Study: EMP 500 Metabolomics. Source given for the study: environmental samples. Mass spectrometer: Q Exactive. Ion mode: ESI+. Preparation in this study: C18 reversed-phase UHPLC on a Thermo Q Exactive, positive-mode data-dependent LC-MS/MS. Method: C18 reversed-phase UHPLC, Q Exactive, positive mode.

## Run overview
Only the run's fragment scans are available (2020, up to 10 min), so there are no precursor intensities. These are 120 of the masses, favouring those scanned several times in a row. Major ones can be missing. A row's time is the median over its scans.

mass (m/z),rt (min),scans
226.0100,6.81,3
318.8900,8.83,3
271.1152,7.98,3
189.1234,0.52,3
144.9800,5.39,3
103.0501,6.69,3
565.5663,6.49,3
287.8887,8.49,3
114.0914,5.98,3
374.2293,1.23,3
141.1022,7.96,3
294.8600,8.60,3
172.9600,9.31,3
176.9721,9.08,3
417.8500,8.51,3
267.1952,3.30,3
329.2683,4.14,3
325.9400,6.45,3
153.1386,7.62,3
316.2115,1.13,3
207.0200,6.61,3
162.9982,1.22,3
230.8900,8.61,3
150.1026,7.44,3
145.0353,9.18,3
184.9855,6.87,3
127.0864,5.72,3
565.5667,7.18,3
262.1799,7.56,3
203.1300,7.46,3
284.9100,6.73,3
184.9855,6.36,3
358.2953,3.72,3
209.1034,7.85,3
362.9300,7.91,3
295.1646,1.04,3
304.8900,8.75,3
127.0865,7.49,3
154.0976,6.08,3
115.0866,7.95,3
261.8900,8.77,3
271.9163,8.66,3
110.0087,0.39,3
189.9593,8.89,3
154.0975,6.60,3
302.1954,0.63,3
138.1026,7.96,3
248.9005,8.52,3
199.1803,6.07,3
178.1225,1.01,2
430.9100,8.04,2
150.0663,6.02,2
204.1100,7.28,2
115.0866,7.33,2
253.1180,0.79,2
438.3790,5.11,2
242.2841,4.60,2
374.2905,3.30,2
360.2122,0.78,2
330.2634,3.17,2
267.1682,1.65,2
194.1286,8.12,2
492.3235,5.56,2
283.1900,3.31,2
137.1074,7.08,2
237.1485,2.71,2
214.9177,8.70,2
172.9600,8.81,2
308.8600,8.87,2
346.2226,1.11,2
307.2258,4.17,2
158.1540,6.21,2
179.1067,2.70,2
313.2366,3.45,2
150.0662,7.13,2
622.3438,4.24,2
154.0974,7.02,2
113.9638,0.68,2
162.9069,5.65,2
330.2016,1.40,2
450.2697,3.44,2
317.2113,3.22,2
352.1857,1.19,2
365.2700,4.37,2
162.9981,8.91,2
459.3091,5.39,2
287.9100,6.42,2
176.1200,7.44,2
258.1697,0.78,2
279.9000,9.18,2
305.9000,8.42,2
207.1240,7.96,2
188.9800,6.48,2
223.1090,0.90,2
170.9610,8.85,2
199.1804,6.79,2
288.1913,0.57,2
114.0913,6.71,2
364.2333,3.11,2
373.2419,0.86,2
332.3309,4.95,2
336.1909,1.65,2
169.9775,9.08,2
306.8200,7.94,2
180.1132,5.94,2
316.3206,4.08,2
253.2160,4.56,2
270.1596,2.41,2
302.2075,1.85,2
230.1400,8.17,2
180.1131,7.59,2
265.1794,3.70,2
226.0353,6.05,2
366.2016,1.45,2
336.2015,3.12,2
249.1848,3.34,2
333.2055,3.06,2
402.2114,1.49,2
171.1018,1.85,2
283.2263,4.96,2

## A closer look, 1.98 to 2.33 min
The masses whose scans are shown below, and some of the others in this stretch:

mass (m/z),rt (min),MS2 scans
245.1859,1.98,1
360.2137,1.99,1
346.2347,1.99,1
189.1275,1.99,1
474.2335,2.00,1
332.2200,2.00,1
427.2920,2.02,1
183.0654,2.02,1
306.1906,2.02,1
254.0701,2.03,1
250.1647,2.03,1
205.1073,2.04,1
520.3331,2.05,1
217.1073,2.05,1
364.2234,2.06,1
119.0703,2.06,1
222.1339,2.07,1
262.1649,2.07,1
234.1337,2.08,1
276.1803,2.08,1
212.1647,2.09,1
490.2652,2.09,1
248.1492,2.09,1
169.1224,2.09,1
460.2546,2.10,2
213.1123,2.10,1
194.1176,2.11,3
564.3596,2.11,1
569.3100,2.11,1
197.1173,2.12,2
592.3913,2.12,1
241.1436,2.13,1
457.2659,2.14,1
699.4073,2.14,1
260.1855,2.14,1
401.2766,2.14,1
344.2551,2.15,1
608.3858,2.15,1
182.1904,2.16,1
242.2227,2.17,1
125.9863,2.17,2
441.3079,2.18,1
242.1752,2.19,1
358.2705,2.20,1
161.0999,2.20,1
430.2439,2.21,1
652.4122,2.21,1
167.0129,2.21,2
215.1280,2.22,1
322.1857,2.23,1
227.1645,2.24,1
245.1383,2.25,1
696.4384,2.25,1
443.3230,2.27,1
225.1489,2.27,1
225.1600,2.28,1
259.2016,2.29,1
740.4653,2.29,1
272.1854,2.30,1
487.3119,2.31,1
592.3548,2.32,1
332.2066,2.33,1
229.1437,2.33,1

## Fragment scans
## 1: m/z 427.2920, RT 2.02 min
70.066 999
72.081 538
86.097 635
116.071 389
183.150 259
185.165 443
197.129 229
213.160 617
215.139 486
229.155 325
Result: C21H39N4O5+; most likely C21H38N4O5 as [M+H]+. No structure assigned.
Peak formulas, by exact mass:
- m/z 229.155 C11H21N2O3+
- m/z 215.139 C10H19N2O3+
- m/z 213.160 C11H21N2O2+
- m/z 197.129 C10H17N2O2+
- m/z 185.165 C10H21N2O+
- m/z 183.150 C10H19N2O+
- m/z 116.071 C5H10NO2+
- m/z 86.097 C5H12N+
- m/z 72.081 C4H10N+
- m/z 70.066 C4H8N+
Candidates for C21H38N4O5 [M+H]+, with the chance of each:
- CC(C)CC(N)C(=O)NC(C(=O)NC(C(=O)N1CCCC1C(=O)O)C(C)C)C(C)C (in silico), p=0.05
- CCC(C)C(N)C(=O)NC(C(=O)NC(C(=O)N1CCCC1C(=O)O)C(C)C)C(C)C (in silico), p=0.05
- other, p=0.90

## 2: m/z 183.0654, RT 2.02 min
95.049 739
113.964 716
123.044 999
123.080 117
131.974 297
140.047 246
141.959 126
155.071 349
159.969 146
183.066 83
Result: Putatively Syringaldehyde (C9H10O4, [M+H]+): COc1cc(C=O)cc(OC)c1O No standard was run, so an isomer is possible.
Peak formulas, by exact mass:
- m/z 183.066 C9H11O4+ (precursor)
- m/z 155.071 C8H11O3+ loss of CO
- m/z 140.047 C7H8O3+•
- m/z 123.044 C7H7O2+ loss of C2H4O2
- m/z 95.049 C6H7O+ loss of C3H4O3

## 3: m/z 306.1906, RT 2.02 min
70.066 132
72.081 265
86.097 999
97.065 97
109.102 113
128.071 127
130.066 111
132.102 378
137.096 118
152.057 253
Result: Best ion formula, uncertain: C14H28NO6+. This ion alone may not settle the call.
Peak formulas, by exact mass:
- m/z 137.096 C9H13O+
- m/z 132.102 C6H14NO2+
- m/z 130.066 C9H8N+
- m/z 128.071 C6H10NO2+
- m/z 109.102 C8H13+
- m/z 97.065 C6H9O+
- m/z 86.097 C5H12N+
- m/z 72.081 C4H10N+
- m/z 70.066 C4H8N+

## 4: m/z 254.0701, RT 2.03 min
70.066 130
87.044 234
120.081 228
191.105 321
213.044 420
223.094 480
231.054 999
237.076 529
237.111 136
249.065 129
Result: Fragments with one fitting formula: 120.081 C8H10N+, 87.044 C4H7O2+, 70.066 C4H8N+.

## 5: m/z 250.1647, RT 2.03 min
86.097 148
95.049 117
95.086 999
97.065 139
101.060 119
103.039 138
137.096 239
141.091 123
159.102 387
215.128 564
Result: A weak lead: MG 8:1;O, C11H20O5, [M+NH4]+.
Peak formulas, by exact mass:
- m/z 215.128 C11H19O4+ loss of H2O + NH3
- m/z 159.102 C8H15O3+ loss of C3H9NO2
- m/z 141.091 C8H13O2+
- m/z 137.096 C9H13O+
- m/z 103.039 C4H7O3+
- m/z 101.060 C5H9O2+
- m/z 97.065 C6H9O+
- m/z 95.086 C7H11+
- m/z 95.049 C6H7O+

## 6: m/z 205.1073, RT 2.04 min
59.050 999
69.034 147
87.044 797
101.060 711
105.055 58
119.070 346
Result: C9H17O5+; most likely C9H16O5 as [M+H]+. No structure assigned.
Peak formulas, by exact mass:
- m/z 119.070 C5H11O3+ loss of C4H6O2
- m/z 105.055 C4H9O3+
- m/z 101.060 C5H9O2+
- m/z 87.044 C4H7O2+
- m/z 69.034 C4H5O+
- m/z 59.050 C3H7O+
Candidates for C9H16O5 [M+H]+, with the chance of each:
- [(2R)-4-methoxy-4-oxobutan-2-yl] (3R)-3-hydroxybutanoate, COC(=O)CC(C)OC(=O)CC(C)O (in silico), p=0.11
- other, p=0.89

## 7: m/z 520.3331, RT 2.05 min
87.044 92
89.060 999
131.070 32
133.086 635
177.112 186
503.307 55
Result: C22H46O12, seen as [M+NH4]+. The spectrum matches undecaethylene glycol, OCCOCCOCCOCCOCCOCCOCCOCCOCCOCCOCCO (MSI level 2).
Peak formulas, by exact mass:
- m/z 503.307 C22H47O12+ loss of NH3
- m/z 177.112 C8H17O4+ (*CCOCCOCCOCCO)
- m/z 133.086 C6H13O3+ (*CCOCCOCCO)
- m/z 131.070 C6H11O3+
- m/z 89.060 C4H9O2+ (*CCOCCO)
- m/z 87.044 C4H7O2+

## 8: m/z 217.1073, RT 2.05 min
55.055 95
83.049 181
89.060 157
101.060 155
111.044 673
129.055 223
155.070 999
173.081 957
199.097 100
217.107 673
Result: Ion formula C10H17O5+; adduct and structure open.
Peak formulas, by exact mass:
- m/z 217.107 C10H17O5+ (precursor)
- m/z 199.097 C10H15O4+ loss of H2O
- m/z 173.081 C8H13O4+ loss of C2H4O
- m/z 155.070 C8H11O3+ loss of C2H6O2
- m/z 129.055 C6H9O3+ loss of C4H8O2
- m/z 111.044 C6H7O2+
- m/z 101.060 C5H9O2+
- m/z 89.060 C4H9O2+
- m/z 83.049 C5H7O+
- m/z 55.055 C4H7+

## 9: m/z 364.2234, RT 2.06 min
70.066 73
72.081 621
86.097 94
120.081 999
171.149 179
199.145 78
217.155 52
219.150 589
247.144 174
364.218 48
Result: [M+H]+ of C19H29N3O4; a weak lead is Val-Phe-Val, CC(C)C(N)C(=O)NC(Cc1ccccc1)C(=O)NC(C(=O)O)C(C)C or something close to it. Class: Polypeptides.
Peak formulas, by exact mass:
- m/z 247.144 C14H19N2O2+
- m/z 219.150 C13H19N2O+
- m/z 217.155 C10H21N2O3+
- m/z 199.145 C10H19N2O2+
- m/z 171.149 C9H19N2O+
- m/z 120.081 C8H10N+
- m/z 86.097 C5H12N+
- m/z 72.081 C4H10N+
- m/z 70.066 C4H8N+

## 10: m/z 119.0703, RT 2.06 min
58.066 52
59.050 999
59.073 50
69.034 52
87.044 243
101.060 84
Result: Ion formula C5H11O3+; adduct and structure open.
Peak formulas, by exact mass:
- m/z 101.060 C5H9O2+ loss of H2O
- m/z 87.044 C4H7O2+ loss of CH4O
- m/z 69.034 C4H5O+
- m/z 59.050 C3H7O+ loss of C2H4O2

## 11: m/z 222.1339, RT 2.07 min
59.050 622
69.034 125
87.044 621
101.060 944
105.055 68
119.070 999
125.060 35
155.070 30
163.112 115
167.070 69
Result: Comes out with scan 6, and together they fit one molecule, C9H16O5, as [M+H]+ there and [M+NH4]+ here. The ion is then C9H20NO5+.
Peak formulas, by exact mass:
- m/z 119.070 C5H11O3+
- m/z 105.055 C4H9O3+
- m/z 101.060 C5H9O2+
- m/z 87.044 C4H7O2+
- m/z 69.034 C4H5O+
- m/z 59.050 C3H7O+
Candidates for C9H16O5 [M+NH4]+, with the chance of each:
- [(2R)-4-methoxy-4-oxobutan-2-yl] (3R)-3-hydroxybutanoate, COC(=O)CC(C)OC(=O)CC(C)O (in silico), p=0.15
- other, p=0.85

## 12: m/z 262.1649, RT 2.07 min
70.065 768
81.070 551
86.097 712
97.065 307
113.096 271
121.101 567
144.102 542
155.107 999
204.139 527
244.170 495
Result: Ion formula C12H24NO5+; adduct and structure open. A better scan would help confirm this.
Peak formulas, by exact mass:
- m/z 155.107 C9H15O2+
- m/z 121.101 C9H13+
- m/z 113.096 C7H13O+
- m/z 97.065 C6H9O+
- m/z 81.070 C6H9+

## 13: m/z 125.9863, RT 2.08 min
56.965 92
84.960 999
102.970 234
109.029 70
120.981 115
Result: Likely calcium adduct ion: CaC3H4NO2+.

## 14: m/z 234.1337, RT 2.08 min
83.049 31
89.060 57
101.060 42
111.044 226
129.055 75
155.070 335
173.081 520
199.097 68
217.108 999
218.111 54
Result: Ion formula C10H20NO5+; adduct and structure open.
Peak formulas, by exact mass:
- m/z 217.108 C10H17O5+ loss of NH3
- m/z 199.097 C10H15O4+ loss of H2O + NH3
- m/z 173.081 C8H13O4+ loss of C2H7NO
- m/z 155.070 C8H11O3+
- m/z 129.055 C6H9O3+
- m/z 111.044 C6H7O2+
- m/z 101.060 C5H9O2+
- m/z 89.060 C4H9O2+

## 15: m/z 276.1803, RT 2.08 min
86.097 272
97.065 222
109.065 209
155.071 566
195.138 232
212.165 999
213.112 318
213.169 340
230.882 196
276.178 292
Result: Best ion formula, uncertain: C13H26NO5+.
Peak formulas, by exact mass:
- m/z 276.178 C13H26NO5+ (precursor)
- m/z 213.112 C11H17O4+
- m/z 212.165 C12H22NO2+ loss of CH2O2 + H2O
- m/z 195.138 C12H19O2+
- m/z 109.065 C7H9O+
- m/z 97.065 C6H9O+

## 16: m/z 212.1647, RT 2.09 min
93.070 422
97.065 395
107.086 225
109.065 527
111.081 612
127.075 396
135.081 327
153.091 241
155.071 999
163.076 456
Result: Best ion formula, uncertain: C12H22NO2+.
Peak formulas, by exact mass:
- m/z 153.091 C9H13O2+ loss of C3H9N
- m/z 135.081 C9H11O+
- m/z 127.075 C7H11O2+ loss of C5H11N
- m/z 111.081 C7H11O+
- m/z 109.065 C7H9O+
- m/z 107.086 C8H11+
- m/z 97.065 C6H9O+
- m/z 93.070 C7H9+

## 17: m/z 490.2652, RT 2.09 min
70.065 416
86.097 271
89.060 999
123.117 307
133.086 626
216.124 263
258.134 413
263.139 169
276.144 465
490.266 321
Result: Best ion formula, uncertain: C23H40NO10+.
Peak formulas, by exact mass:
- m/z 490.266 C23H40NO10+ (precursor)
- m/z 276.144 C12H22NO6+
- m/z 258.134 C12H20NO5+
- m/z 216.124 C10H18NO4+
- m/z 133.086 C6H13O3+
- m/z 123.117 C9H15+
- m/z 89.060 C4H9O2+
- m/z 86.097 C5H12N+
- m/z 70.065 C4H8N+

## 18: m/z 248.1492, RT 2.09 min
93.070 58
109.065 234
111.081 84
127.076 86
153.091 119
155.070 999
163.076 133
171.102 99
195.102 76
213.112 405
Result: C11H22NO5+; most likely C11H18O5 as [M+NH4]+. No structure assigned.
Peak formulas, by exact mass:
- m/z 213.112 C11H17O4+ loss of H2O + NH3
- m/z 195.102 C11H15O3+ loss of 2 H2O + NH3
- m/z 171.102 C9H15O3+ loss of C2H7NO2
- m/z 163.076 C10H11O2+
- m/z 155.070 C8H11O3+
- m/z 153.091 C9H13O2+
- m/z 127.076 C7H11O2+
- m/z 111.081 C7H11O+
- m/z 109.065 C7H9O+
- m/z 93.070 C7H9+

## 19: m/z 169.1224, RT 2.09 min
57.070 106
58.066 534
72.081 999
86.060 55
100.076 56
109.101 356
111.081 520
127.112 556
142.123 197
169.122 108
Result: Ion formula C10H17O2+; adduct and structure open. A better scan would help confirm this. Some main peaks are unassigned, so the spectrum may be mixed.

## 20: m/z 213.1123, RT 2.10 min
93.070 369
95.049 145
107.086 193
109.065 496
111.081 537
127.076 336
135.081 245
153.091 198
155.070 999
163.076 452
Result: C11H17O4+; most likely C11H16O4 as [M+H]+. No structure assigned.
Peak formulas, by exact mass:
- m/z 163.076 C10H11O2+
- m/z 155.070 C8H11O3+ loss of C3H6O
- m/z 153.091 C9H13O2+ loss of C2H4O2
- m/z 135.081 C9H11O+ loss of C2H6O3
- m/z 127.076 C7H11O2+ loss of C4H6O2
- m/z 111.081 C7H11O+
- m/z 109.065 C7H9O+
- m/z 107.086 C8H11+
- m/z 95.049 C6H7O+
- m/z 93.070 C7H9+

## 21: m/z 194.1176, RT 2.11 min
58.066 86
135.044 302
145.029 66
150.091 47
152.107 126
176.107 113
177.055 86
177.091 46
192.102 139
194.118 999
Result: C11H16NO2+; most likely C11H15NO2 as [M+H]+. No structure assigned.
Peak formulas, by exact mass:
- m/z 194.118 C11H16NO2+ (precursor)
- m/z 177.091 C11H13O2+ loss of NH3
- m/z 176.107 C11H14NO+ loss of H2O
- m/z 152.107 C9H14NO+ loss of C2H2O
- m/z 150.091 C9H12NO+ loss of C2H4O
- m/z 135.044 C8H7O2+ loss of C3H9N
- m/z 58.066 C3H8N+
Candidates for C11H15NO2 [M+H]+, with the chance of each:
- CC(=O)C1=C(C)NC(C)=C(C(C)=O)C1, p=0.19
- 5-acetyl-1-methyl-3,3a,7,7a-tetrahydro-2H-indol-6-one, CC(=O)C1=CC2CCN(C)C2CC1=O, p=0.03
- other, p=0.78

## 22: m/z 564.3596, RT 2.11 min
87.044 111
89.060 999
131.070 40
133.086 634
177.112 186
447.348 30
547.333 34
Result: Level 2: dodecaethylene glycol | C24H50O13 | [M+NH4]+ | OCCOCCOCCOCCOCCOCCOCCOCCOCCOCCOCCOCCO.
Peak formulas, by exact mass:
- m/z 547.333 C24H51O13+ loss of NH3
- m/z 177.112 C8H17O4+ (*CCOCCOCCOCCO)
- m/z 133.086 C6H13O3+ (*CCOCCOCCO)
- m/z 131.070 C6H11O3+
- m/z 89.060 C4H9O2+ (*CCOCCO)
- m/z 87.044 C4H7O2+

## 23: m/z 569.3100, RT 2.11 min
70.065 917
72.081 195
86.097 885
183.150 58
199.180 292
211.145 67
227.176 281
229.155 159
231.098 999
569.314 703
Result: Fragments with one fitting formula: 86.097 C5H12N+, 72.081 C4H10N+, 70.065 C4H8N+.

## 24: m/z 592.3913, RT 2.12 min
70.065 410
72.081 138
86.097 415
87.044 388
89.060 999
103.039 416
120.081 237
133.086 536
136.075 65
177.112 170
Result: Best ion formula, uncertain: C26H58NO13+.
Peak formulas, by exact mass:
- m/z 177.112 C8H17O4+
- m/z 133.086 C6H13O3+
- m/z 103.039 C4H7O3+
- m/z 89.060 C4H9O2+
- m/z 87.044 C4H7O2+

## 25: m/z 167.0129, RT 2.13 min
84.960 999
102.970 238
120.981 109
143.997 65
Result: Likely inorganic or metal-containing ion.

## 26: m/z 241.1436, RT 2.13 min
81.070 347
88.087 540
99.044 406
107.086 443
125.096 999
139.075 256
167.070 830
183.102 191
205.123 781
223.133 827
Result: C13H21O4+; most likely C13H20O4 as [M+H]+. No structure assigned.
Peak formulas, by exact mass:
- m/z 223.133 C13H19O3+ loss of H2O
- m/z 205.123 C13H17O2+ loss of 2 H2O
- m/z 183.102 C10H15O3+ loss of C3H6O
- m/z 167.070 C9H11O3+ loss of C4H10O
- m/z 139.075 C8H11O2+
- m/z 125.096 C8H13O+
- m/z 107.086 C8H11+
- m/z 99.044 C5H7O2+
- m/z 81.070 C6H9+

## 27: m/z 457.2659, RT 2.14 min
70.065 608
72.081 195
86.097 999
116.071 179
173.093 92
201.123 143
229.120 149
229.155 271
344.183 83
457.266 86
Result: C21H37N4O7+; most likely C21H36N4O7 as [M+H]+. No structure assigned.
Peak formulas, by exact mass:
- m/z 457.266 C21H37N4O7+ (precursor)
- m/z 229.155 C11H21N2O3+
- m/z 229.120 C10H17N2O4+
- m/z 201.123 C9H17N2O3+
- m/z 173.093 C7H13N2O3+
- m/z 116.071 C5H10NO2+
- m/z 86.097 C5H12N+
- m/z 72.081 C4H10N+
- m/z 70.065 C4H8N+

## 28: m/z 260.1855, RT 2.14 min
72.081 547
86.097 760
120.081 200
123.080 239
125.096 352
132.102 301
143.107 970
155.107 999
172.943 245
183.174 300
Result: Ion formula C13H26NO4+; adduct and structure open.
Peak formulas, by exact mass:
- m/z 183.174 C12H23O+ loss of CH3NO3
- m/z 155.107 C9H15O2+
- m/z 143.107 C8H15O2+
- m/z 132.102 C6H14NO2+
- m/z 125.096 C8H13O+
- m/z 123.080 C8H11O+
- m/z 120.081 C8H10N+
- m/z 86.097 C5H12N+
- m/z 72.081 C4H10N+

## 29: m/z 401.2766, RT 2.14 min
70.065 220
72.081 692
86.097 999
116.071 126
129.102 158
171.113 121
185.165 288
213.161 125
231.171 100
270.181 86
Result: C19H37N4O5+; most likely C19H36N4O5 as [M+H]+. No structure assigned.
Peak formulas, by exact mass:
- m/z 270.181 C13H24N3O3+
- m/z 231.171 C11H23N2O3+
- m/z 213.161 C11H21N2O2+
- m/z 185.165 C10H21N2O+
- m/z 171.113 C8H15N2O2+
- m/z 129.102 C6H13N2O+
- m/z 116.071 C5H10NO2+
- m/z 86.097 C5H12N+
- m/z 72.081 C4H10N+
- m/z 70.065 C4H8N+

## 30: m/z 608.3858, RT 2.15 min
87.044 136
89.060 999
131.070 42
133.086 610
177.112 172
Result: [M+NH4]+ of C26H54O14. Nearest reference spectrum HO-PEG13-OH, OCCOCCOCCOCCOCCOCCOCCOCCOCCOCCOCCOCCOCCO; the fit is partial, so an isomer is as likely.
Peak formulas, by exact mass:
- m/z 177.112 C8H17O4+
- m/z 133.086 C6H13O3+
- m/z 89.060 C4H9O2+
- m/z 87.044 C4H7O2+

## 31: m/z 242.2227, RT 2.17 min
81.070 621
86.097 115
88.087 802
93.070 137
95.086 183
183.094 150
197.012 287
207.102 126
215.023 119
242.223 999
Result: Fragments with one fitting formula: 95.086 C7H11+, 88.087 C3H10N3+, 86.097 C5H12N+, 81.070 C6H9+.

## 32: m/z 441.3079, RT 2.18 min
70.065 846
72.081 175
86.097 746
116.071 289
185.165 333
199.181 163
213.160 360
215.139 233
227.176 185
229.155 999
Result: C22H41N4O5+; most likely C22H40N4O5 as [M+H]+. No structure assigned. Class: Polypeptides.
Peak formulas, by exact mass:
- m/z 229.155 C11H21N2O3+
- m/z 227.176 C12H23N2O2+
- m/z 215.139 C10H19N2O3+
- m/z 213.160 C11H21N2O2+
- m/z 199.181 C11H23N2O+
- m/z 185.165 C10H21N2O+
- m/z 116.071 C5H10NO2+
- m/z 86.097 C5H12N+
- m/z 72.081 C4H10N+
- m/z 70.065 C4H8N+

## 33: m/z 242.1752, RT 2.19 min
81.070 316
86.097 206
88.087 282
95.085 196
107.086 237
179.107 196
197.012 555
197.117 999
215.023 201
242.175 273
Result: Ion formula C13H24NO3+; adduct and structure open.
Peak formulas, by exact mass:
- m/z 242.175 C13H24NO3+ (precursor)
- m/z 197.117 C11H17O3+ loss of C2H7N
- m/z 179.107 C11H15O2+
- m/z 107.086 C8H11+
- m/z 95.085 C7H11+
- m/z 81.070 C6H9+

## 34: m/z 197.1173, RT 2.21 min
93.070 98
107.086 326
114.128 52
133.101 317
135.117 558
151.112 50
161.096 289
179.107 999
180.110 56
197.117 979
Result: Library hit: Loliolide; C11H16O3; [M+H]+; CC1(C)CC(O)CC2(C)OC(=O)C=C12.
Peak formulas, by exact mass:
- m/z 197.117 C11H17O3+ (precursor)
- m/z 179.107 C11H15O2+ loss of H2O
- m/z 161.096 C11H13O+ loss of 2 H2O
- m/z 151.112 C10H15O+ loss of CH2O2
- m/z 135.117 C10H15+ loss of CH2O3
- m/z 133.101 C10H13+ loss of CH2O2 + H2O
- m/z 107.086 C8H11+ loss of C3H6O3
- m/z 93.070 C7H9+

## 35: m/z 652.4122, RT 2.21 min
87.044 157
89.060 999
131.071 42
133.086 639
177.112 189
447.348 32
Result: [M+NH4]+ of C28H58O15. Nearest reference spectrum HO-PEG14-OH, OCCOCCOCCOCCOCCOCCOCCOCCOCCOCCOCCOCCOCCOCCO; the fit is partial, so an isomer is as likely.
Peak formulas, by exact mass:
- m/z 177.112 C8H17O4+
- m/z 133.086 C6H13O3+
- m/z 131.071 C6H11O3+
- m/z 89.060 C4H9O2+
- m/z 87.044 C4H7O2+

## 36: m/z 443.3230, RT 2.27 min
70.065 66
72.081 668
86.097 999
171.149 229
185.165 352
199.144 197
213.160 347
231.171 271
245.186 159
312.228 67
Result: C22H43N4O5+; most likely C22H42N4O5 as [M+H]+. No structure assigned.
Peak formulas, by exact mass:
- m/z 312.228 C16H30N3O3+
- m/z 245.186 C12H25N2O3+
- m/z 231.171 C11H23N2O3+
- m/z 213.160 C11H21N2O2+
- m/z 199.144 C10H19N2O2+
- m/z 185.165 C10H21N2O+
- m/z 171.149 C9H19N2O+
- m/z 86.097 C5H12N+
- m/z 72.081 C4H10N+
- m/z 70.065 C4H8N+

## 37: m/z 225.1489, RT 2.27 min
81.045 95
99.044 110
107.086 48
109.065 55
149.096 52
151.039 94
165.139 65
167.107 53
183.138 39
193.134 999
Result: C13H21O3+; most likely C13H20O3 as [M+H]+. No structure assigned.

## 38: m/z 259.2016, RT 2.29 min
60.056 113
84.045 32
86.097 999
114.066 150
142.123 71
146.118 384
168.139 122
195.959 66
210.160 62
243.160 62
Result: C13H27N2O3+; most likely C13H26N2O3 as [M+H]+. No structure assigned.
Peak formulas, by exact mass:
- m/z 168.139 C10H18NO+ loss of C3H9NO2
- m/z 146.118 C7H16NO2+
- m/z 142.123 C8H16NO+
- m/z 86.097 C5H12N+

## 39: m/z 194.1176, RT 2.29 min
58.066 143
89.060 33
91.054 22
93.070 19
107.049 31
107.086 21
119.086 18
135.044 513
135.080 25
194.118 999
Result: C11H16NO2+; most likely C11H16NO2 as [M]+. No structure assigned.
Peak formulas, by exact mass:
- m/z 194.118 C11H16NO2+ (precursor)
- m/z 135.080 C9H11O+ loss of C2H5NO
- m/z 135.044 C8H7O2+ loss of C3H9N
- m/z 107.086 C8H11+ loss of C3H5NO2
- m/z 107.049 C7H7O+ loss of C4H9NO
- m/z 91.054 C7H7+
- m/z 58.066 C3H8N+
Candidates for C11H16NO2 [M]+, with the chance of each:
- (4-carboxyphenyl)methyl-trimethylazanium, C[N+](C)(C)Cc1ccc(C(=O)O)cc1, p=0.57
- (3-carboxyphenyl)methyl-trimethylazanium, C[N+](C)(C)Cc1cccc(C(=O)O)c1, p=0.06
- other, p=0.37

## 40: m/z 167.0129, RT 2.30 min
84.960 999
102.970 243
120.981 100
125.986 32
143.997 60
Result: Likely inorganic or metal-containing ion.

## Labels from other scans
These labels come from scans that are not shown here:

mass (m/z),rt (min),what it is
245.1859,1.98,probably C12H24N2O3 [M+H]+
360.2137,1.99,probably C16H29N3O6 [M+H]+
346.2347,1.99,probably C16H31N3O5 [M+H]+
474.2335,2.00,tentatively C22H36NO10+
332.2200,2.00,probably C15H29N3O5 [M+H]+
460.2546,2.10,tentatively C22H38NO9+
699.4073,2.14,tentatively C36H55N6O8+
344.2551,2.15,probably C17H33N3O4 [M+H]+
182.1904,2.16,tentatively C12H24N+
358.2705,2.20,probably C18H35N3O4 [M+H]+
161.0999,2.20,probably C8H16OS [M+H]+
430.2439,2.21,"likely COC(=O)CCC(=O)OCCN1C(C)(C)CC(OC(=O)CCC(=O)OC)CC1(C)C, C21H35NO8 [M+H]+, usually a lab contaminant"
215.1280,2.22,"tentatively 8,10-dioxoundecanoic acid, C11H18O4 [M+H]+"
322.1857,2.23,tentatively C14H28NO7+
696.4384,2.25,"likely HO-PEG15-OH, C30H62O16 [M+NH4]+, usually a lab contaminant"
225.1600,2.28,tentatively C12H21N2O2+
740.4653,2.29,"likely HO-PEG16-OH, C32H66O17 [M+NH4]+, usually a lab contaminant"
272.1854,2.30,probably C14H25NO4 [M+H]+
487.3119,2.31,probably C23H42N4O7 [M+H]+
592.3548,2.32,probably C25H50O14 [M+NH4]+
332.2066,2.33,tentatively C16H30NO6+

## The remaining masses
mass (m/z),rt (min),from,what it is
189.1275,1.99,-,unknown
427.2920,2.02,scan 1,probably C21H38N4O5 [M+H]+
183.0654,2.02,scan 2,"putatively Syringaldehyde, C9H10O4 [M+H]+"
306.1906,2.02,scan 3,tentatively C14H28NO6+
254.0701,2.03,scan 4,unknown
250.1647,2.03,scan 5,"tentatively MG 8:1;O, C11H20O5 [M+NH4]+"
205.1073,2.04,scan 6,probably C9H16O5 [M+H]+
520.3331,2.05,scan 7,"putatively undecaethylene glycol, C22H46O12 [M+NH4]+, usually a lab contaminant"
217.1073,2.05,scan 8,C10H17O5+
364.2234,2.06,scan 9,"tentatively Val-Phe-Val or an isomer, C19H29N3O4 [M+H]+"
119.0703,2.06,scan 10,C5H11O3+
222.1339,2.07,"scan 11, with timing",probably [M+NH4]+ of the molecule that gives 205.1073 (C9H16O5)
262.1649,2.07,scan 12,probably C12H24NO5+
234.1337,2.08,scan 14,C10H20NO5+
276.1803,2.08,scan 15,tentatively C13H26NO5+
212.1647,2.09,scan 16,tentatively C12H22NO2+
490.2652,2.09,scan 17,tentatively C23H40NO10+
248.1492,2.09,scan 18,probably C11H18O5 [M+NH4]+
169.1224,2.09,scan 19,probably C10H17O2+ (the spectrum may be mixed)
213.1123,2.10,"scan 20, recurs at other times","probably C11H16O4 [M+H]+ (perhaps background, or a peak's tail)"
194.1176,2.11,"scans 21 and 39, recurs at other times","probably C11H15NO2 [M+H]+ (perhaps background, or a peak's tail)"
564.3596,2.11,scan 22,"putatively dodecaethylene glycol, C24H50O13 [M+NH4]+, usually a lab contaminant"
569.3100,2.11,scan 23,unknown
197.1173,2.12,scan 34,"putatively Loliolide, C11H16O3 [M+H]+"
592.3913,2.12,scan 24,tentatively C26H58NO13+
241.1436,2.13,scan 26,probably C13H20O4 [M+H]+
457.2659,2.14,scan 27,probably C21H36N4O7 [M+H]+
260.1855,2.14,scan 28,C13H26NO4+
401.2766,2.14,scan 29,probably C19H36N4O5 [M+H]+
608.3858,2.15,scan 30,"tentatively HO-PEG13-OH or an isomer, C26H54O14 [M+NH4]+, usually a lab contaminant"
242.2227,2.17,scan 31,unknown
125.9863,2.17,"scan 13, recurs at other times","probably a calcium adduct ion (perhaps background, or a peak's tail)"
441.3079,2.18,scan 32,probably C22H40N4O5 [M+H]+
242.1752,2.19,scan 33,C13H24NO3+
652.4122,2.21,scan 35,"tentatively HO-PEG14-OH or an isomer, C28H58O15 [M+NH4]+, usually a lab contaminant"
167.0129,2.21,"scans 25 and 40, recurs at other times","probably an inorganic or metal-containing ion (perhaps background, or a peak's tail)"
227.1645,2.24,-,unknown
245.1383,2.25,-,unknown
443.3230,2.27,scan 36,probably C22H42N4O5 [M+H]+
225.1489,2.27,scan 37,probably C13H20O3 [M+H]+
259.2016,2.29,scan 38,probably C13H26N2O3 [M+H]+
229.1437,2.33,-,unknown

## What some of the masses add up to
- At 2.04 min, 2 masses probably come from one molecule, C9H16O5: 205.1073 [M+H]+ and 222.1339 [M+NH4]+.